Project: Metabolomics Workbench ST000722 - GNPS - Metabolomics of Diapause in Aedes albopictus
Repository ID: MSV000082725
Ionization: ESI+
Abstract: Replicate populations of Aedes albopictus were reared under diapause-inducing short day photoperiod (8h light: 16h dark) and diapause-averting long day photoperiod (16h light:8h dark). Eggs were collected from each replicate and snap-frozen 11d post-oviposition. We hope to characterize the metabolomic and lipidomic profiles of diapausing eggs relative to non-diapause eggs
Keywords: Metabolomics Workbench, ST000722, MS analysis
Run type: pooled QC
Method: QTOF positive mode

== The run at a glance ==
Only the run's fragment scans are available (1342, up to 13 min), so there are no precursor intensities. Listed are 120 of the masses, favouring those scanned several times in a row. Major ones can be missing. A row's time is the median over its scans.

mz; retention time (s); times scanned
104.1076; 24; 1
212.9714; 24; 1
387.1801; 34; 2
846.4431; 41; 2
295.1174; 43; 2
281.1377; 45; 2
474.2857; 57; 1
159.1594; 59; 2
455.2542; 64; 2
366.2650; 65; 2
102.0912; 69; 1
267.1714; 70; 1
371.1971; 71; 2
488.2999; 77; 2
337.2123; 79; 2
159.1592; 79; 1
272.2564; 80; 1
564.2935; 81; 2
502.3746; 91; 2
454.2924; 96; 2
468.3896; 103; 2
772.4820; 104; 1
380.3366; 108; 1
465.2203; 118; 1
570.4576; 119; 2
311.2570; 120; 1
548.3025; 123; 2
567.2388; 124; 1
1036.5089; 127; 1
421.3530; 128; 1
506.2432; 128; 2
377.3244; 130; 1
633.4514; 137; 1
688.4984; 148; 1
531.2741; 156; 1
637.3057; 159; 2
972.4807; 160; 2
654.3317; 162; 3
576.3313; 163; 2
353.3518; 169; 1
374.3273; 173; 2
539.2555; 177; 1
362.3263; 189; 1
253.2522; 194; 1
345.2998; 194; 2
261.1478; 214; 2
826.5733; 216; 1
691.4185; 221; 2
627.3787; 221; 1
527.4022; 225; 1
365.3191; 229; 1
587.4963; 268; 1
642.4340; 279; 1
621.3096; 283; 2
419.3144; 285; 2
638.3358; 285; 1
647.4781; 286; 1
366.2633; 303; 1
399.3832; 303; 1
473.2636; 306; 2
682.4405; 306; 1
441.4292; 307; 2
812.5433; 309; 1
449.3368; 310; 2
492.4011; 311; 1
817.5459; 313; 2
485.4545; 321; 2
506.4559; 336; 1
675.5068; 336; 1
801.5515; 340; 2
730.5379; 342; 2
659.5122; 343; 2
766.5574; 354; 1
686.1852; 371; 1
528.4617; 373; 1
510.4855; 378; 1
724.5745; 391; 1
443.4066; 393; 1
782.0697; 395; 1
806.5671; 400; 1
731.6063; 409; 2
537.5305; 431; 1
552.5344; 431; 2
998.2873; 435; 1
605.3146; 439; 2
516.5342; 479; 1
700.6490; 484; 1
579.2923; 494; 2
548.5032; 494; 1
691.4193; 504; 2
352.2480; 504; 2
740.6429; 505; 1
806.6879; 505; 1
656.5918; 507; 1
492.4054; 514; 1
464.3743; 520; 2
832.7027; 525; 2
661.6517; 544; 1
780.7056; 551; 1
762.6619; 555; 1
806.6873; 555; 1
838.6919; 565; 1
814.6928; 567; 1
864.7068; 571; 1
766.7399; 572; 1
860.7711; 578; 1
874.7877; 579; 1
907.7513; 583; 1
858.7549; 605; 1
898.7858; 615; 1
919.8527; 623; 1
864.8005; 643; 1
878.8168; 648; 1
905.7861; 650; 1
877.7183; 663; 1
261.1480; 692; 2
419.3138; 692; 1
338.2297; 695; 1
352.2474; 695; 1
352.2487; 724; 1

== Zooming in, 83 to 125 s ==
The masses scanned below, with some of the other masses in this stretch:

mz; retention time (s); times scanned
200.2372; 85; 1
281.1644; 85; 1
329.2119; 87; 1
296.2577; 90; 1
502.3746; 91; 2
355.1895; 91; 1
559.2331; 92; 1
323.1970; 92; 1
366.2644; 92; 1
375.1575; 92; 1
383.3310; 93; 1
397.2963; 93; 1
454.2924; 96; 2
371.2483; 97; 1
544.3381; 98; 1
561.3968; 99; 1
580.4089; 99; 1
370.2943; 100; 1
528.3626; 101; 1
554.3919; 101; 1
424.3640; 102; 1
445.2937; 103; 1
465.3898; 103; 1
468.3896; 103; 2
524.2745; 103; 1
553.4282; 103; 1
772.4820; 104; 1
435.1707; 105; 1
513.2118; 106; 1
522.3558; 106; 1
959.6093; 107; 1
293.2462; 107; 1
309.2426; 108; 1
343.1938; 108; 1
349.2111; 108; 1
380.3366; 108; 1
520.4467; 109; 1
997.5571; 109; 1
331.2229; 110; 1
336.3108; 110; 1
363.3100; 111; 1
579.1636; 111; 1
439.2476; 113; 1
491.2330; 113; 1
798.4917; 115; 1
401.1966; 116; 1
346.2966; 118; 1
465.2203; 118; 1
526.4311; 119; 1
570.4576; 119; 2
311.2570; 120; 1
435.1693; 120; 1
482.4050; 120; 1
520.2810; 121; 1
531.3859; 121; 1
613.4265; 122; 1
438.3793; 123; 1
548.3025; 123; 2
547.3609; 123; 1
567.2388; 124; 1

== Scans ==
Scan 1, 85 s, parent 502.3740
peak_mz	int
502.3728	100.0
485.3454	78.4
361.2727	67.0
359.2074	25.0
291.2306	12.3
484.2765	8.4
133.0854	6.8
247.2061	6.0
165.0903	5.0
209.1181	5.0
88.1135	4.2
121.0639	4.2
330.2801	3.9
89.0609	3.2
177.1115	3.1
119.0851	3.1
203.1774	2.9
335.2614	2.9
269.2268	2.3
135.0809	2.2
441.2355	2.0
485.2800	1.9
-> Tentatively CCCCCCCCCc1ccc(OCCOCCOCCOCCOCCOCCO)cc1 or a related isomer (C27H48O7, [M+NH4]+). Estimated probability 0.52.
Possible structures for C27H48O7 [M+NH4]+ (probability):
CCCCCCCCCc1ccc(OCCOCCOCCOCCOCCOCCO)cc1 (37%)
CCCCCCC(C)(C)c1ccc(OCCOCCOCCOCCOCCOCCO)cc1 (5%)
CCC(C)CCC(CC)c1ccc(OCCOCCOCCOCCOCCOCCO)cc1 (4%)
CCCCCC(C)(CC)c1ccc(OCCOCCOCCOCCOCCOCCO)cc1 (3%)
none of these (51%)
Peaks:
121.0639 C8H9O+
165.0903 C10H13O2+
209.1181 C12H17O3+
247.2061 C17H27O+
359.2074 C18H31O7+
485.3454 C27H49O7+
502.3728 C27H52NO7+ precursor

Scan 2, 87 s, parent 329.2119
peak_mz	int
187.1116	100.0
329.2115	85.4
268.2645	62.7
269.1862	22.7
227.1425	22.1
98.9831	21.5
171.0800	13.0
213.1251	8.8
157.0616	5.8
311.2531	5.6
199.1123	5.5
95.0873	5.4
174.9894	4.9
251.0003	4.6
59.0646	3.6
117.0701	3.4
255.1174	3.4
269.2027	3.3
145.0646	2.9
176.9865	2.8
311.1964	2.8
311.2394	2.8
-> C21H29O3+; most likely C21H28O3 as [M+H]+. No structure assigned. A better scan would help confirm this. Estimated probability 0.71.
Possible structures for C21H28O3 [M+H]+ (probability):
methyl 7-oxodehydroabietate, COC(=O)C1(C)CCCC2(C)c3ccc(C(C)C)cc3C(=O)CC12 (15%)
none of these (85%)
Peaks:
171.0800 C12H11O+
187.1116 C13H15O+
199.1123 C14H15O+
227.1425 C16H19O+
329.2115 C21H29O3+ precursor

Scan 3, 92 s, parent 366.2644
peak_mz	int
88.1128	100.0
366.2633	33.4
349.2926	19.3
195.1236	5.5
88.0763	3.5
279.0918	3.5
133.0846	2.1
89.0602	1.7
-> Best ion formula, uncertain: C21H36NO4+. Estimated probability 0.85.
Possible structures for C21H35NO4 [M+H]+ (probability):
CCCCCCCCCCCCNC(Cc1ccc(O)c(O)c1)C(=O)O (5%)
none of these (95%)
Peaks:
88.1128 C5H14N+
366.2633 C21H36NO4+ precursor

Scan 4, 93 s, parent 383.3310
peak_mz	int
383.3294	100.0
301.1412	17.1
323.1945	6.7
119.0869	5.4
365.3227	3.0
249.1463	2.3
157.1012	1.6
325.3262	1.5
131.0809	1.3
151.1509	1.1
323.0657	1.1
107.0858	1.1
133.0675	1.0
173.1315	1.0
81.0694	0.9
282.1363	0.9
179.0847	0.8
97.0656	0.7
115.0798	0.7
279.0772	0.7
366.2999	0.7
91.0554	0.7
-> Best ion formula, uncertain: C27H43O+. The call may need more than this one scan.

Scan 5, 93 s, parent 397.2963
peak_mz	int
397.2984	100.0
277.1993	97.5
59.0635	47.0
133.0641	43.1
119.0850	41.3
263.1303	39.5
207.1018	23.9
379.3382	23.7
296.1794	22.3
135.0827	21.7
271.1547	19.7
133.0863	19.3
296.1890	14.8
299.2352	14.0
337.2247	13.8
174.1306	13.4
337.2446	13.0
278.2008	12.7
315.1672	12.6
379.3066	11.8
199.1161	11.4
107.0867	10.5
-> By mass alone: 133.0863 C6H13O3+, 119.0850 C9H11+. Possible markers: 133.0863 (polyethylene glycol unit). Formula: undetermined. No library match.

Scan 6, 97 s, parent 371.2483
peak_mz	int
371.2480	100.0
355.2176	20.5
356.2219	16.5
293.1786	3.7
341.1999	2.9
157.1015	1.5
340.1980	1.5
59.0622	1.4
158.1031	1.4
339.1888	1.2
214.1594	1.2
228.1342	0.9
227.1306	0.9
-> By mass alone: 157.1015 C12H13+. Ranked ion formulas (unconfirmed): C18H35N4O2S+ 0.12. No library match.

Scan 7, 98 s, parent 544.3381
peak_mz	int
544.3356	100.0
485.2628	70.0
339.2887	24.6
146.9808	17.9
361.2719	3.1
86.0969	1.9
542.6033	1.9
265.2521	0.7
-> C26H52NNaO7P+; most likely C26H52NO7P as [M+Na]+. No structure assigned. Estimated probability 0.98. Class: Glycerophospholipids.
Peaks:
146.9808 C2H5NaO4P+
485.2628 C23H43NaO7P+
544.3356 C26H52NNaO7P+ precursor

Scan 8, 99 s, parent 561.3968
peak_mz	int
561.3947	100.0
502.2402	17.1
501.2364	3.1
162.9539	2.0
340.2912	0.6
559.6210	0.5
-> The ion is C28H58NaO9+. This ion alone may not settle the call.

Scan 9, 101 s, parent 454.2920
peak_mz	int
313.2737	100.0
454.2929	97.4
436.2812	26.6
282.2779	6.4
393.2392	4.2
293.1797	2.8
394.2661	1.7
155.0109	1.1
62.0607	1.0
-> Fragments are those of a lysophosphatidylethanolamine. Mass fits LPE 16:0, C21H44NO7P, as [M+H]+.
Peaks:
282.2779 C18H36NO+
313.2737 C19H37O3+
393.2392 C19H38O6P+
436.2812 C21H43NO6P+
454.2929 C21H45NO7P+ precursor

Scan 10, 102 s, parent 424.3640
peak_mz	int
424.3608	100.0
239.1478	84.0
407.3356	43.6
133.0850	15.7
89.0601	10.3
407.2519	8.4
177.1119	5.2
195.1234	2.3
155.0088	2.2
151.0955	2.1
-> Likely Laureth-5, CCCCCCCCCCCCOCCOCCOCCOCCOCCO or a close isomer (C22H46O6, [M+NH4]+). Estimated probability 0.78. Class: Organooxygen compounds.
Peaks:
239.1478 C10H23O6+
407.3356 C22H47O6+
424.3608 C22H50NO6+ precursor

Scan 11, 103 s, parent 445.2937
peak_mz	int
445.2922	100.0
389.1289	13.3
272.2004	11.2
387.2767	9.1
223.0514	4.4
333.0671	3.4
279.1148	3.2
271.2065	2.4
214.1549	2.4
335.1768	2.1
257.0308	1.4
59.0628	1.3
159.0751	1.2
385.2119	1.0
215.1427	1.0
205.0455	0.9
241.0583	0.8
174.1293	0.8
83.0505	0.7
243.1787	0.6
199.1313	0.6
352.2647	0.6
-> Appears at about the same time as scan 10, and together they fit one molecule, C22H46O6, as [M+NH4]+ there and [M+K]+ here. The ion is then C22H46KO6+.

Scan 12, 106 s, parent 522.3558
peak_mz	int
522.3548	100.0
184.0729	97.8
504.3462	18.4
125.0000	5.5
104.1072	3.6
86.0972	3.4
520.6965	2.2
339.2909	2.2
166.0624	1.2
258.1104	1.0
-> Lipid: LPC 18:1 (C26H52NO7P, [M+H]+). Double-bond position and branching are not determined.
Peaks:
125.0000 C2H6O4P+
184.0729 C5H15NO4P+
504.3462 C26H51NO6P+
522.3548 C26H53NO7P+ precursor

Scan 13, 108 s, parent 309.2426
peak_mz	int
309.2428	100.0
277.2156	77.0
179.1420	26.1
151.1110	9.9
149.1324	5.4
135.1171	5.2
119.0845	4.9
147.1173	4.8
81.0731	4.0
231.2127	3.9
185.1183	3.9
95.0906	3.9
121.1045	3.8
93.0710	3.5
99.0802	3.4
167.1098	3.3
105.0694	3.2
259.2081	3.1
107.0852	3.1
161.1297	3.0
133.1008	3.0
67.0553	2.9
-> Probably FA 18:3;O methyl ester, C19H32O3, as [M+H]+. Estimated probability 0.72.
Peaks:
99.0802 C6H11O+
105.0694 C8H9+
107.0852 C8H11+
135.1171 C10H15+
147.1173 C11H15+
149.1324 C11H17+
151.1110 C10H15O+
179.1420 C12H19O+
185.1183 C10H17O3+
277.2156 C18H29O2+
309.2428 C19H33O3+ precursor

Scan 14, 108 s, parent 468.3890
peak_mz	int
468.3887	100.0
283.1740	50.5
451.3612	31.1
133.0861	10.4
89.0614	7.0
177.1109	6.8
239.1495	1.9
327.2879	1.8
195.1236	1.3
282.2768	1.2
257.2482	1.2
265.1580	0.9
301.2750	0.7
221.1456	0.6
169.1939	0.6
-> C24H54NO7+; most likely C24H50O7 as [M+NH4]+. No structure assigned. Estimated probability 0.98. Class: Organooxygen compounds.
Possible structures for C24H50O7 [M+NH4]+ (probability):
Hexaethylene glycol monododecyl ether, CCCCCCCCCCCCOCCOCCOCCOCCOCCOCCO (45%)
CCCCCCCCCCC(C)OCCOCCOCCOCCOCCOCCO (in silico) (4%)
CCCCCCCC(CCCC)OCCOCCOCCOCCOCCOCCO (3%)
none of these (48%)
Peaks:
283.1740 C12H27O7+
451.3612 C24H51O7+
468.3887 C24H54NO7+ precursor

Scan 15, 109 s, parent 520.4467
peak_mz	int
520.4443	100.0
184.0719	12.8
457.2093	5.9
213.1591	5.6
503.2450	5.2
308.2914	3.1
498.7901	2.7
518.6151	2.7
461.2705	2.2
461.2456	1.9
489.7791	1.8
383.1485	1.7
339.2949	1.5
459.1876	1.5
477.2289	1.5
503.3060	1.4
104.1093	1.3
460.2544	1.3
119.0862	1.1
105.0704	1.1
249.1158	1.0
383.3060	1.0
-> By mass alone: 119.0862 C9H11+, 105.0704 C8H9+. Formula: undetermined. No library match.

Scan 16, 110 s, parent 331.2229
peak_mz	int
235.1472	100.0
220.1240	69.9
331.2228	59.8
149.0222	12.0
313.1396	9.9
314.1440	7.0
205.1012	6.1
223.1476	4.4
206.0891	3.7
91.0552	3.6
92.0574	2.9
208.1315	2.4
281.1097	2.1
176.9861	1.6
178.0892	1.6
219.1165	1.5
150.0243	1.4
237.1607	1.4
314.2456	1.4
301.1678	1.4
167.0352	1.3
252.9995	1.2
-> Elutes with scan 13, and together they fit one molecule, C19H32O3, as [M+H]+ there and [M+Na]+ here. That would make the ion C19H32NaO3+.

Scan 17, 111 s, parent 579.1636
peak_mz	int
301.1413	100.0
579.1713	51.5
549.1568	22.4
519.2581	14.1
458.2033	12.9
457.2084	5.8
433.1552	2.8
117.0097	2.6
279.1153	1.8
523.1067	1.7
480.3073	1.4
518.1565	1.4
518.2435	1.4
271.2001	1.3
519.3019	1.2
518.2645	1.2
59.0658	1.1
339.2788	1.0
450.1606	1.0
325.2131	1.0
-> Ranked ion formulas (unconfirmed): C26H31N2O11S+ 0.12. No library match.

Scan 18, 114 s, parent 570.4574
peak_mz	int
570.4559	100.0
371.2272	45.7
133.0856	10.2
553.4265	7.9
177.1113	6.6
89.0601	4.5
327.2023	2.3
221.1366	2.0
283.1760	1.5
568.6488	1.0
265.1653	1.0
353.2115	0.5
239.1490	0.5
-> C29H64NO9+; most likely C29H60O9 as [M+NH4]+. No structure assigned. Estimated probability 0.96. Class: Organooxygen compounds.
Possible structures for C29H60O9 [M+NH4]+ (probability):
CCCCCCCCCCCC(C)OCCOCCOCCOCCOCCOCCOCCOCCO (23%)
CCCCCCCCCCCCCOCCOCCOCCOCCOCCOCCOCCOCCO (6%)
CCCCCCC(CCCCCC)OCCOCCOCCOCCOCCOCCOCCOCCO (in silico) (3%)
none of these (68%)
Peaks:
89.0601 C4H9O2+
133.0856 C6H13O3+
177.1113 C8H17O4+
327.2023 C14H31O8+
371.2272 C16H35O9+
570.4559 C29H64NO9+ precursor

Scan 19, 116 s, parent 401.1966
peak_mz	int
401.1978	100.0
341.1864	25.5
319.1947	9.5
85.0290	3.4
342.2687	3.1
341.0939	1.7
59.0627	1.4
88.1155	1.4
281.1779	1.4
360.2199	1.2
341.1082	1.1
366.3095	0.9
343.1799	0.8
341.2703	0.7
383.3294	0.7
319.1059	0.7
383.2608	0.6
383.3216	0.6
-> By mass alone: 85.0290 C4H5O2+. Ranked ion formulas (unconfirmed): C24H25N4O2+ 0.15. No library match.

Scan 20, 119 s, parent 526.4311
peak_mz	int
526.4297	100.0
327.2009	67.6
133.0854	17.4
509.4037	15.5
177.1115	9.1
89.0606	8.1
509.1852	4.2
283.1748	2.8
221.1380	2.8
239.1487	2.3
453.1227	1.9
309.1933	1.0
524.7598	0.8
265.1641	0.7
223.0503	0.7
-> C27H60NO8+; most likely C27H56O8 as [M+NH4]+. No structure assigned. Estimated probability 0.92. Class: Organooxygen compounds.
Peaks:
283.1748 C12H27O7+
327.2009 C14H31O8+
509.4037 C27H57O8+
526.4297 C27H60NO8+ precursor

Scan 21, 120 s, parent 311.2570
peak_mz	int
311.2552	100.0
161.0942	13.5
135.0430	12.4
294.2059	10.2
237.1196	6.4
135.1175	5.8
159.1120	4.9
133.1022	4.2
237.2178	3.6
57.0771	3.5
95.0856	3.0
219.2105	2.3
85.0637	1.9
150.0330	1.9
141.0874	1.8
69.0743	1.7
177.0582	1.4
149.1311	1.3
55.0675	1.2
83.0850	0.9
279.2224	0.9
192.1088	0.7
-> By mass alone: 135.1175 C10H15+, 95.0856 C7H11+, 83.0850 C6H11+. Formula: undetermined. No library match.

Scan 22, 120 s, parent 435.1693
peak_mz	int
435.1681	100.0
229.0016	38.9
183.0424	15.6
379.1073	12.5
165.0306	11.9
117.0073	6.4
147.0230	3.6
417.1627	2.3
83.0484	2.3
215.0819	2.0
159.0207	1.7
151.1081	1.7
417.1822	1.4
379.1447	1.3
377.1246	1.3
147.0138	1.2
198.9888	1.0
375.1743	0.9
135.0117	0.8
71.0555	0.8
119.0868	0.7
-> C19H33O7P2+; most likely C19H32O7P2 as [M+H]+. No structure assigned. Estimated probability 0.93. Class: Benzene and substituted derivatives.
Possible structures for C19H32O7P2 [M+H]+ (probability):
CC(C)(C)c1ccc(OP2OCC(CO)(COP(O)O)CO2)c(C(C)(C)C)c1 (in silico) (20%)
none of these (80%)
Peaks:
83.0484 C5H7O+
159.0207 C6H8O3P+
165.0306 C5H10O4P+
215.0819 C10H16O3P+
229.0016 C5H11O6P2+
379.1073 C15H25O7P2+
435.1681 C19H33O7P2+ precursor

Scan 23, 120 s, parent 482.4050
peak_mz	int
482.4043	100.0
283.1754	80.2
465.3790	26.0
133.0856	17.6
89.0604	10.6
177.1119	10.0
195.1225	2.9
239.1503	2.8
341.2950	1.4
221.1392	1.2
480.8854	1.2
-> C25H56NO7+; most likely C25H52O7 as [M+NH4]+. No structure assigned. Estimated probability 0.94. Class: Organooxygen compounds.
Possible structures for C25H52O7 [M+NH4]+ (probability):
CCCCCCCCCCCCCOCCOCCOCCOCCOCCOCCO (22%)
CCCCCCCCCCCC(C)OCCOCCOCCOCCOCCOCCO (in silico) (10%)
none of these (68%)
Peaks:
283.1754 C12H27O7+
465.3790 C25H53O7+
482.4043 C25H56NO7+ precursor

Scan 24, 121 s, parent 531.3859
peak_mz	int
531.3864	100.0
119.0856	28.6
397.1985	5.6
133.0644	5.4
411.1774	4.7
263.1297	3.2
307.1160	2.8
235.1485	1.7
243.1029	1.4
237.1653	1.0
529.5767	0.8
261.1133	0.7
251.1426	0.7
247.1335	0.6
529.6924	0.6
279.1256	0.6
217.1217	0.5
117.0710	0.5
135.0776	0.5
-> Appears at about the same time as scan 20, and the two masses fit one molecule, C27H56O8, as [M+NH4]+ there and [M+Na]+ here. The ion is then C27H56NaO8+.
Peaks:
119.0856 C9H11+
133.0644 C9H9O+
531.3864 C27H56NaO8+ precursor

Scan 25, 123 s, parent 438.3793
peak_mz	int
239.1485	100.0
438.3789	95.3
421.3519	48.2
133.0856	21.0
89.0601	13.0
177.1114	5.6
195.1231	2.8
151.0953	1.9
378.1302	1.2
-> C23H52NO6+; most likely C23H48O6 as [M+NH4]+. No structure assigned. Estimated probability 0.98. Class: Organooxygen compounds.
Possible structures for C23H48O6 [M+NH4]+ (probability):
2-[2-[2-[2-(2-tridecoxyethoxy)ethoxy]ethoxy]ethoxy]ethanol, CCCCCCCCCCCCCOCCOCCOCCOCCOCCO (20%)
CCCCCCCCCCCC(C)OCCOCCOCCOCCOCCO (in silico) (8%)
CC(C)CC(C)CCCC(C)CCOCCOCCOCCOCCOCCO (3%)
none of these (69%)
Peaks:
239.1485 C10H23O6+
421.3519 C23H49O6+
438.3789 C23H52NO6+ precursor

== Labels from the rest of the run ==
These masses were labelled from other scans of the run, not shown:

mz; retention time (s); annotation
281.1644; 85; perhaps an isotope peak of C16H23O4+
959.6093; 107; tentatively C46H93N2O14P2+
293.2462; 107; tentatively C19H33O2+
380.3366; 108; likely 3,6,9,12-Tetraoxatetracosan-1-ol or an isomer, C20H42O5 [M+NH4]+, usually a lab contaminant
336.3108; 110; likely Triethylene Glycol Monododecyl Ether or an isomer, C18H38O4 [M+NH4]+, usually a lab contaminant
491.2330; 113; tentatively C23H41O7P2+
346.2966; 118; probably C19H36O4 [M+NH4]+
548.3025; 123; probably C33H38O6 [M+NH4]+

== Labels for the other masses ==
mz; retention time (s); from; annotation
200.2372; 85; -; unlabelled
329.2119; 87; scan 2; probably C21H28O3 [M+H]+
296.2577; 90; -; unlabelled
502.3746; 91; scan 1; tentatively CCCCCCCCCc1ccc(OCCOCCOCCOCCOCCOCCO)cc1 or an isomer, C27H48O7 [M+NH4]+, usually a lab contaminant
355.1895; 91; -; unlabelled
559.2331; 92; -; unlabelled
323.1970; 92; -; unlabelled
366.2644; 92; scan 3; tentatively C21H36NO4+
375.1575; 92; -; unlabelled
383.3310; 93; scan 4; tentatively C27H43O+
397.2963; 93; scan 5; unlabelled
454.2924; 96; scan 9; LPE 16:0, C21H44NO7P [M+H]+
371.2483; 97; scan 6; unlabelled
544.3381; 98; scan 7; probably C26H52NO7P [M+Na]+
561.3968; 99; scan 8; probably C28H58NaO9+
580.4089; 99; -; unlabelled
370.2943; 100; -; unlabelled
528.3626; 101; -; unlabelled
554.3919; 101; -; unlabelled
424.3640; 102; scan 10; likely Laureth-5 or an isomer, C22H46O6 [M+NH4]+, usually a lab contaminant
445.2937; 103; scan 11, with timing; probably [M+K]+ of the molecule that gives 424.3640 (likely Laureth-5 or an isomer), usually a lab contaminant
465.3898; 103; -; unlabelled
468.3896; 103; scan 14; probably C24H50O7 [M+NH4]+, in a PEG-type series, so probably a contaminant
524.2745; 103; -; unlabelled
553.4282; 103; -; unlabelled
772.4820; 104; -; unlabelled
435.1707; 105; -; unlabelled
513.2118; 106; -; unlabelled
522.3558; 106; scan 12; LPC 18:1, C26H52NO7P [M+H]+
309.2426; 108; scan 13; likely FA 18:3;O methyl ester, C19H32O3 [M+H]+
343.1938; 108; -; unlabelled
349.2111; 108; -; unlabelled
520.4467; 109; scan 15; unlabelled
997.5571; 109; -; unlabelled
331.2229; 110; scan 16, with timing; probably [M+Na]+ of the molecule that gives 309.2426 (likely FA 18:3;O methyl ester)
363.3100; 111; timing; probably [M+H]+ of the molecule that gives 380.3366 (likely 3,6,9,12-Tetraoxatetracosan-1-ol or an isomer), usually a lab contaminant
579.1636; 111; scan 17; unlabelled
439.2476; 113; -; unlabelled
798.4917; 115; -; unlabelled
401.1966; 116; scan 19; unlabelled
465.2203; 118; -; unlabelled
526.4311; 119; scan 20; probably C27H56O8 [M+NH4]+, in a PEG-type series, so probably a contaminant
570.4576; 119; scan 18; probably C29H60O9 [M+NH4]+, in a PEG-type series, so probably a contaminant
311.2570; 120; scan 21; unlabelled
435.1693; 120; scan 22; probably C19H32O7P2 [M+H]+
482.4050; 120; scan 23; probably C25H52O7 [M+NH4]+, in a PEG-type series, so probably a contaminant
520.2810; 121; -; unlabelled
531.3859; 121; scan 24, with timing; probably [M+Na]+ of the molecule that gives 526.4311 (C27H56O8), in a PEG-type series, so probably a contaminant
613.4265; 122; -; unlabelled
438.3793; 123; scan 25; probably C23H48O6 [M+NH4]+, in a PEG-type series, so probably a contaminant
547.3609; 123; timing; probably [M+K]+ of the molecule that gives 526.4311 (C27H56O8), in a PEG-type series, so probably a contaminant
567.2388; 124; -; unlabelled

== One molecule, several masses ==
- At 102 s, 2 masses probably come from one molecule, likely Laureth-5 or an isomer (C22H46O6), usually a lab contaminant: 424.3640 [M+NH4]+ and 445.2937 [M+K]+.
- At 108 s, 2 masses probably come from one molecule, likely FA 18:3;O methyl ester (C19H32O3): 309.2426 [M+H]+ and 331.2229 [M+Na]+.
- At 108 s, 2 masses probably come from one molecule, likely 3,6,9,12-Tetraoxatetracosan-1-ol or an isomer (C20H42O5), usually a lab contaminant: 380.3366 [M+NH4]+ and 363.3100 [M+H]+.
- At 119 s, 3 masses probably come from one molecule, C27H56O8, in a PEG-type series, so probably a contaminant: 526.4311 [M+NH4]+, 531.3859 [M+Na]+ and 547.3609 [M+K]+.